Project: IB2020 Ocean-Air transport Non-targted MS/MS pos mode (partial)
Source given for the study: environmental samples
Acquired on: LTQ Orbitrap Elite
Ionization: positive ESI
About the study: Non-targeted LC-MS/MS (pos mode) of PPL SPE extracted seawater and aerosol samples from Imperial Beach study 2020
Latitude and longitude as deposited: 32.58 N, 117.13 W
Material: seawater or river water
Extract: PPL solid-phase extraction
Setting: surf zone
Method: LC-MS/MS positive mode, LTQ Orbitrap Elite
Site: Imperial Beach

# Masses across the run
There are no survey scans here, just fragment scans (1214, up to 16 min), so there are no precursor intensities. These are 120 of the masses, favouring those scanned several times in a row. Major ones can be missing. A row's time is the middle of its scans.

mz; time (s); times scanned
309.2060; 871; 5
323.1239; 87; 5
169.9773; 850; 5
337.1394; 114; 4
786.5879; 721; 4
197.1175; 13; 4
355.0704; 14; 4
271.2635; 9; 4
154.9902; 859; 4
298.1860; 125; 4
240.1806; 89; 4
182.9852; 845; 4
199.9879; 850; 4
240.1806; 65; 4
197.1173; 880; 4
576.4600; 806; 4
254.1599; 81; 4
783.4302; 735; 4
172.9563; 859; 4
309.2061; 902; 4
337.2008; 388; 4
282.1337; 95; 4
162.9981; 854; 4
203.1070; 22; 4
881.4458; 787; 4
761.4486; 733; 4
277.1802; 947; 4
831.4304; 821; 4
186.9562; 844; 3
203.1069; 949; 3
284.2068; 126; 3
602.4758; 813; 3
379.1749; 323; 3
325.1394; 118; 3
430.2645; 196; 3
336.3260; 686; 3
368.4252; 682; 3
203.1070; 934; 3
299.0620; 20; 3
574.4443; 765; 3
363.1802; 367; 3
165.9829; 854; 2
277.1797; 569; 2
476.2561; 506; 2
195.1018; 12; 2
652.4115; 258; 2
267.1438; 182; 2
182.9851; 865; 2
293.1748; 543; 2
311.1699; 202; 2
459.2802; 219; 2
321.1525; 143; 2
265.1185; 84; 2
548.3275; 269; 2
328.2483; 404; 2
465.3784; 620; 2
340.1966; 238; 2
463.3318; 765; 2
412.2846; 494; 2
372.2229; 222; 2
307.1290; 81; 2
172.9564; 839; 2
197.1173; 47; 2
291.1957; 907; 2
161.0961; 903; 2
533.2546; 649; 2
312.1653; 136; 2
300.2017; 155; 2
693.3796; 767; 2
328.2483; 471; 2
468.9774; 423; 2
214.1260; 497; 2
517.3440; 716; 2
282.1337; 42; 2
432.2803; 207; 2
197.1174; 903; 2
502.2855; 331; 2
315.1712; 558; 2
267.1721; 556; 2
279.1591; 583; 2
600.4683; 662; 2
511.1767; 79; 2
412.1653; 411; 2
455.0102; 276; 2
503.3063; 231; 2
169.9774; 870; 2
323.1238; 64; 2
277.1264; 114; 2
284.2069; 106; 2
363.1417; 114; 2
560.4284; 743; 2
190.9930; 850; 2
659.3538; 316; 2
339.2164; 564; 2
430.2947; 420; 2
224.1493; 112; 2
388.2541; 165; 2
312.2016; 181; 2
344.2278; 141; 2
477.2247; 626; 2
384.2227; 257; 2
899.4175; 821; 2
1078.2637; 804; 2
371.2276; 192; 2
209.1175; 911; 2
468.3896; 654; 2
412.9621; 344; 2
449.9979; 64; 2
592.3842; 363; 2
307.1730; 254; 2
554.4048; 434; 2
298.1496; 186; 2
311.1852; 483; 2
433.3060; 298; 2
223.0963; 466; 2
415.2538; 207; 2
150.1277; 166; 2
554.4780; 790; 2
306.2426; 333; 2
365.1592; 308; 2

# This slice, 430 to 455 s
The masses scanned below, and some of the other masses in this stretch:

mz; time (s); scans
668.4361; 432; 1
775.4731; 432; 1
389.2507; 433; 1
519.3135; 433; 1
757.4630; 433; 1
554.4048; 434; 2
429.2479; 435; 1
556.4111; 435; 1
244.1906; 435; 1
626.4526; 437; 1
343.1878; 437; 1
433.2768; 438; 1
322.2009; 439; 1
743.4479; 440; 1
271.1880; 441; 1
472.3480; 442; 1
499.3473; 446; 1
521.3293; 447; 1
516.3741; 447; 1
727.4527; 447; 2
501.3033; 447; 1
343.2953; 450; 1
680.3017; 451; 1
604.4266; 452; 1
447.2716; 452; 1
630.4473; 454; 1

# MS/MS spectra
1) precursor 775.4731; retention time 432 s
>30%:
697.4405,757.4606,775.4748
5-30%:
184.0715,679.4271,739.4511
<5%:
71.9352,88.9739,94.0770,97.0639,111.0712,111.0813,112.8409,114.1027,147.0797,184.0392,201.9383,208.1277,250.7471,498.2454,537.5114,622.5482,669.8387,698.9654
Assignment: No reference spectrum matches. Formula: undetermined. Precursor loses H2O to 757.4606, 2 H2O to 739.4511.

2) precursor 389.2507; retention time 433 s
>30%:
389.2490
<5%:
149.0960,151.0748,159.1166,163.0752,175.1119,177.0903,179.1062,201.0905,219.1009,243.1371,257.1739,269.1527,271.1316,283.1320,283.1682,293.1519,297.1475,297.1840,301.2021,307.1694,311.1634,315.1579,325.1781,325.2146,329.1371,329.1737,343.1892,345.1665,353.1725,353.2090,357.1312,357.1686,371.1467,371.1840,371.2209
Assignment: Composition C18H38NaO7+; not identified further. This ion alone may not settle the call.

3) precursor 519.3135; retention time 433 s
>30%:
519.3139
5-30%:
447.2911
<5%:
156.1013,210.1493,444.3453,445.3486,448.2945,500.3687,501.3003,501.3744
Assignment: [M+Na]+ of C24H48O10; best candidate, uncertain: CCCCCCCOCCOCCOCCOCCOCCOCCOCCOCCC(=O)O. Confidence 0.67.
Assigned peaks:
- m/z 519.3139 C24H48NaO10+ (precursor)
- m/z 447.2911 C21H44NaO8+ (loss of C3H4O2)
Possible structures for C24H48O10 [M+Na]+ (probability):
- CCCCCCCOCCOCCOCCOCCOCCOCCOCCOCCC(=O)O, p=67%
- CC(O)COC(C)COC(C)COC(C)COC(C)COC(C)COC(C)COCCC(=O)O, p=5%
- something else, p=28%

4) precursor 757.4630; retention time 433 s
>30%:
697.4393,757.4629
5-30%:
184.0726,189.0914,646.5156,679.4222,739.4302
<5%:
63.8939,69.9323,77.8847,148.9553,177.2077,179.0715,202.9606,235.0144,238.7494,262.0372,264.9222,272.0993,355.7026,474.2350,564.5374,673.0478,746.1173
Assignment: Tentative composition C42H65N2O10+. This scan alone may not settle the call. Confidence 0.86.
Assigned peaks:
- m/z 757.4629 C42H65N2O10+ (precursor)
- m/z 697.4393 C40H61N2O8+ (loss of C2H4O2)

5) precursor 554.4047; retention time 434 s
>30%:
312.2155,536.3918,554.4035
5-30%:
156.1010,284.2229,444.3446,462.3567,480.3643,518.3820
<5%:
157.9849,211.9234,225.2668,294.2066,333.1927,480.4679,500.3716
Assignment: Ion C31H56NO7+, likely [M+H]+ of C31H55NO7; structure open. Confidence 0.71.
Assigned peaks:
- m/z 554.4035 C31H56NO7+ (precursor)
- m/z 536.3918 C31H54NO6+ (loss of H2O)
- m/z 518.3820 C31H52NO5+ (loss of 2 H2O)
- m/z 500.3716 C31H50NO4+ (loss of 3 H2O)
- m/z 462.3567 C28H48NO4+ (loss of C3H8O3)
- m/z 444.3446 C28H46NO3+
- m/z 312.2155 C17H30NO4+
- m/z 156.1010 C8H14NO2+

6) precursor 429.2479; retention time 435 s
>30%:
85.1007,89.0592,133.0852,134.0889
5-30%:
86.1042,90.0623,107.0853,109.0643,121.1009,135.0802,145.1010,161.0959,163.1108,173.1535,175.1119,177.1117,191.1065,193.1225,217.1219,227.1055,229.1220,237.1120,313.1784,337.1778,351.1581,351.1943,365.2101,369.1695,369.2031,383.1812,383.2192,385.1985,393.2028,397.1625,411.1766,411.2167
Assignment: Tentative composition C22H37O8+. This ion alone may not settle the call. Confidence 0.69.
Assigned peaks:
- m/z 313.1784 C20H25O3+
- m/z 237.1120 C13H17O4+ (loss of C9H20O4)
- m/z 229.1220 C15H17O2+
- m/z 227.1055 C15H15O2+
- m/z 217.1219 C14H17O2+
- m/z 193.1225 C12H17O2+
- m/z 191.1065 C12H15O2+
- m/z 177.1117 C8H17O4+
- m/z 175.1119 C12H15O+
- m/z 173.1535 C10H21O2+
- m/z 163.1108 C11H15O+
- m/z 161.0959 C11H13O+
- m/z 145.1010 C11H13+
- m/z 135.0802 C9H11O+
- m/z 133.0852 C6H13O3+
- m/z 121.1009 C9H13+
- m/z 109.0643 C7H9O+
- m/z 107.0853 C8H11+
- m/z 89.0592 C4H9O2+
- m/z 85.1007 C6H13+

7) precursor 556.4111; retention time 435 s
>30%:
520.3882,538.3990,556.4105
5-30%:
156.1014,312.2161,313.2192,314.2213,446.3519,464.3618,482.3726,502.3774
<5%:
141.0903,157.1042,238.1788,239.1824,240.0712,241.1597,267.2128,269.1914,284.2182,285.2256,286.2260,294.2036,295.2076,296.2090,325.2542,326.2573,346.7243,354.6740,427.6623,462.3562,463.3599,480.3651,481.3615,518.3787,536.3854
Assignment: Tentative composition C33H54N3O4+. Confidence 0.59.
Assigned peaks:
- m/z 556.4105 C33H54N3O4+ (precursor)
- m/z 538.3990 C33H52N3O3+ (loss of H2O)
- m/z 520.3882 C33H50N3O2+ (loss of 2 H2O)
- m/z 502.3774 C33H48N3O+ (loss of 3 H2O)
- m/z 482.3726 C30H48N3O2+ (loss of C3H6O2)
- m/z 464.3618 C30H46N3O+ (loss of C3H8O3)
- m/z 446.3519 C30H44N3+
- m/z 314.2213 C19H28N3O+
- m/z 312.2161 C17H30NO4+
- m/z 156.1014 C8H14NO2+

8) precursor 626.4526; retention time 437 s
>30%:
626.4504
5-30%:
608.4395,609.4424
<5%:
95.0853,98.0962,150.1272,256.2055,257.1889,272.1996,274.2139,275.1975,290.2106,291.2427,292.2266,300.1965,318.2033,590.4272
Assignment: Tentative composition C37H60N3O5+. Confidence 0.69.
Assigned peaks:
- m/z 626.4504 C37H60N3O5+ (precursor)
- m/z 608.4395 C37H58N3O4+ (loss of H2O)
- m/z 290.2106 C18H28NO2+
- m/z 272.1996 C18H26NO+
- m/z 257.1889 C18H25O+
- m/z 150.1272 C10H16N+

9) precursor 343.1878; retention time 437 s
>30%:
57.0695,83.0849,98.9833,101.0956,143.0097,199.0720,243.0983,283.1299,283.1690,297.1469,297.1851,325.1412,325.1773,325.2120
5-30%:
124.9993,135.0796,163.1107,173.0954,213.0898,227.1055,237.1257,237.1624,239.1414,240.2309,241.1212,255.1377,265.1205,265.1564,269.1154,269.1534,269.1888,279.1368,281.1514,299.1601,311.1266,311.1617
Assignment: [M+H]+ of C14H31O7P; best candidate, uncertain: bis(2-butoxyethyl) 2-hydroxyethyl phosphate, CCCCOCCOP(=O)(OCCO)OCCOCCCC.

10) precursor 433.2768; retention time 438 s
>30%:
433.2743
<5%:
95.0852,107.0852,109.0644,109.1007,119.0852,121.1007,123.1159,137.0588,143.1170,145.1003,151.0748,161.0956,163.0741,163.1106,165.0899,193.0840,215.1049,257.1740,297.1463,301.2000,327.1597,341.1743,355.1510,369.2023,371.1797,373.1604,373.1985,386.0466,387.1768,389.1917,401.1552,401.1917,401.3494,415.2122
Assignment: Composition C20H42NaO8+; not identified further. This ion alone may not settle the call.

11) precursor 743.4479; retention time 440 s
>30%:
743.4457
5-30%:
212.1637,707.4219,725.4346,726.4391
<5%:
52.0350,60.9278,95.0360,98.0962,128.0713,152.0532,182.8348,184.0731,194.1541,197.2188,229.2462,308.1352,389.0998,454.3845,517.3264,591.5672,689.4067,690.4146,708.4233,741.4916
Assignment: Tentative composition C41H63N2O10+. Confidence 0.60.
Assigned peaks:
- m/z 743.4457 C41H63N2O10+ (precursor)
- m/z 725.4346 C41H61N2O9+ (loss of H2O)
- m/z 517.3264 C29H45N2O6+
- m/z 212.1637 C12H22NO2+
- m/z 194.1541 C12H20NO+

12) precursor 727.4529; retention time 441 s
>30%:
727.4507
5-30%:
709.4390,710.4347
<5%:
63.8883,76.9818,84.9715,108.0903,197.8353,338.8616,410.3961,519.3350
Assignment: Tentative composition C41H63N2O9+. This scan alone may not settle the call.

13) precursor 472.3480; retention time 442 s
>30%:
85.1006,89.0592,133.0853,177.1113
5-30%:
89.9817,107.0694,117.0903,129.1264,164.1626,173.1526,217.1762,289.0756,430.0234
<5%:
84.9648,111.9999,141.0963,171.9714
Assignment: [M+NH4]+ of C22H46O9; best candidate, uncertain: CCCCCCOCCOCCOCCOCCOCCOCCOCCOCCO. Confidence 0.58.
Assigned peaks:
- m/z 177.1113 C8H17O4+
- m/z 173.1526 C10H21O2+
- m/z 133.0853 C6H13O3+
- m/z 129.1264 C8H17O+
- m/z 117.0903 C6H13O2+
- m/z 107.0694 C4H11O3+
- m/z 89.0592 C4H9O2+
- m/z 85.1006 C6H13+
Possible structures for C22H46O9 [M+NH4]+ (probability):
- CCCCCCOCCOCCOCCOCCOCCOCCOCCOCCO, p=58%
- CCC(C)CCOCCOCCOCCOCCOCCOCCOCCOCCO, p=8%
- something else, p=34%

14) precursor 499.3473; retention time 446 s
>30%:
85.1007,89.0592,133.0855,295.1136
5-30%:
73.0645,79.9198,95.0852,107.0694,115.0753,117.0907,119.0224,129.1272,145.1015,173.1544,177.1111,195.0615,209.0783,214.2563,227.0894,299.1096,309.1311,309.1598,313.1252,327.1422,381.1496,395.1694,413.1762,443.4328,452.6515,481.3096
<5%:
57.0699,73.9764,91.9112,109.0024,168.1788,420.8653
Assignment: Ion C24H51O10+, likely [M+H]+ of C24H50O10; structure open. Confidence 0.77.
Assigned peaks:
- m/z 177.1111 C8H17O4+
- m/z 145.1015 C11H13+
- m/z 133.0855 C6H13O3+
- m/z 129.1272 C8H17O+
- m/z 117.0907 C6H13O2+
- m/z 115.0753 C6H11O2+
- m/z 107.0694 C4H11O3+
- m/z 95.0852 C7H11+
- m/z 89.0592 C4H9O2+
- m/z 85.1007 C6H13+
- m/z 73.0645 C4H9O+
- m/z 57.0699 C4H9+
Possible structures for C24H50O10 [M+H]+ (probability):
- CCCCCCOCCOCCOCCOCCOCCOCCOCCOCCOCCO, p=15%
- something else, p=85%

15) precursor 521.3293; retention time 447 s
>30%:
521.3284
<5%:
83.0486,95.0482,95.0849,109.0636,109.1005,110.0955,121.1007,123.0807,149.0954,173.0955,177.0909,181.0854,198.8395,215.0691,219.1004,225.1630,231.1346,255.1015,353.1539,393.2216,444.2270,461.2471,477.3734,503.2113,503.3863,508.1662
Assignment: Elutes with scan 14, and the two masses fit one molecule, C24H50O10, as [M+H]+ there and [M+Na]+ here. So this ion is probably C24H50NaO10+.

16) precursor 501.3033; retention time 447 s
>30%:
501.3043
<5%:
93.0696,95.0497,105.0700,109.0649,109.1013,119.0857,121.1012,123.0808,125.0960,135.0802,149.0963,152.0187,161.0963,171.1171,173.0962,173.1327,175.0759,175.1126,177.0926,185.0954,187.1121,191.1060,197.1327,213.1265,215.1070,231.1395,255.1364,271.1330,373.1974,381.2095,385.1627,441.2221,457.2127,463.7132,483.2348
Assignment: Tentative composition C24H46NaO9+. This ion alone may not settle the call. Confidence 0.57.
Assigned peaks:
- m/z 501.3043 C24H46NaO9+ (precursor)
- m/z 381.2095 C17H33O9+ (loss of C7H13Na)
- m/z 255.1364 C17H19O2+
- m/z 213.1265 C15H17O+
- m/z 197.1327 C15H17+
- m/z 191.1060 C12H15O2+
- m/z 185.0954 C13H13O+
- m/z 173.1327 C13H17+
- m/z 173.0962 C12H13O+
- m/z 171.1171 C13H15+
- m/z 161.0963 C11H13O+
- m/z 149.0963 C10H13O+
- m/z 135.0802 C9H11O+
- m/z 125.0960 C8H13O+
- m/z 123.0808 C8H11O+
- m/z 121.1012 C9H13+
- m/z 119.0857 C9H11+
- m/z 109.1013 C8H13+
- m/z 109.0649 C7H9O+
- m/z 105.0700 C8H9+
- m/z 95.0497 C6H7O+
- m/z 93.0696 C7H9+

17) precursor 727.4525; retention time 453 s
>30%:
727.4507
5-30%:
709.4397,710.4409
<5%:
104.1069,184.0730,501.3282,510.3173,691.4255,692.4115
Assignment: Ion C41H63N2O9+, likely [M+H]+ of C41H62N2O9; structure open. Confidence 0.74.
Assigned peaks:
- m/z 727.4507 C41H63N2O9+ (precursor)
- m/z 709.4397 C41H61N2O8+ (loss of H2O)
- m/z 692.4115 C41H58NO8+ (loss of H2O + NH3)
- m/z 104.1069 C5H14NO+

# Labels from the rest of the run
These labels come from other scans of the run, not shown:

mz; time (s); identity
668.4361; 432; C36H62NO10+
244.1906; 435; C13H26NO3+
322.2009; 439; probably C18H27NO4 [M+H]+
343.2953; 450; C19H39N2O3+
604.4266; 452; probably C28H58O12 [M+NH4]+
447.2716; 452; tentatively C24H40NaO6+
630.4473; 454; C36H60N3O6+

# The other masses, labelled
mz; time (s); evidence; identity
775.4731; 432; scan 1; unknown
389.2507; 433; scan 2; probably C18H38NaO7+
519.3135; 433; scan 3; tentatively CCCCCCCOCCOCCOCCOCCOCCOCCOCCOCCC(=O)O, C24H48O10 [M+Na]+, usually a lab contaminant
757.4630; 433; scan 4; tentatively C42H65N2O10+
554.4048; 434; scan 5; probably C31H55NO7 [M+H]+
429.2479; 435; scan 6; tentatively C22H37O8+
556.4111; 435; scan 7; tentatively C33H54N3O4+
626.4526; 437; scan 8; tentatively C37H60N3O5+
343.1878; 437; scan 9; tentatively bis(2-butoxyethyl) 2-hydroxyethyl phosphate, C14H31O7P [M+H]+, usually a lab contaminant
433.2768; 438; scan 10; probably C20H42NaO8+
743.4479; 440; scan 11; tentatively C41H63N2O10+
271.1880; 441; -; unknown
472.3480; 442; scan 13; tentatively CCCCCCOCCOCCOCCOCCOCCOCCOCCOCCO, C22H46O9 [M+NH4]+, usually a lab contaminant
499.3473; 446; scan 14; probably C24H50O10 [M+H]+
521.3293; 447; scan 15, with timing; probably [M+Na]+ of the molecule that gives 499.3473 (C24H50O10)
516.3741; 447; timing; probably [M+NH4]+ of the molecule that gives 499.3473 (C24H50O10)
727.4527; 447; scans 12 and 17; probably C41H62N2O9 [M+H]+
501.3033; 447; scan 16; tentatively C24H46NaO9+
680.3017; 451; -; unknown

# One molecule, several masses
- At 446 s, 3 masses probably come from one molecule, C24H50O10: 499.3473 [M+H]+, 521.3293 [M+Na]+ and 516.3741 [M+NH4]+.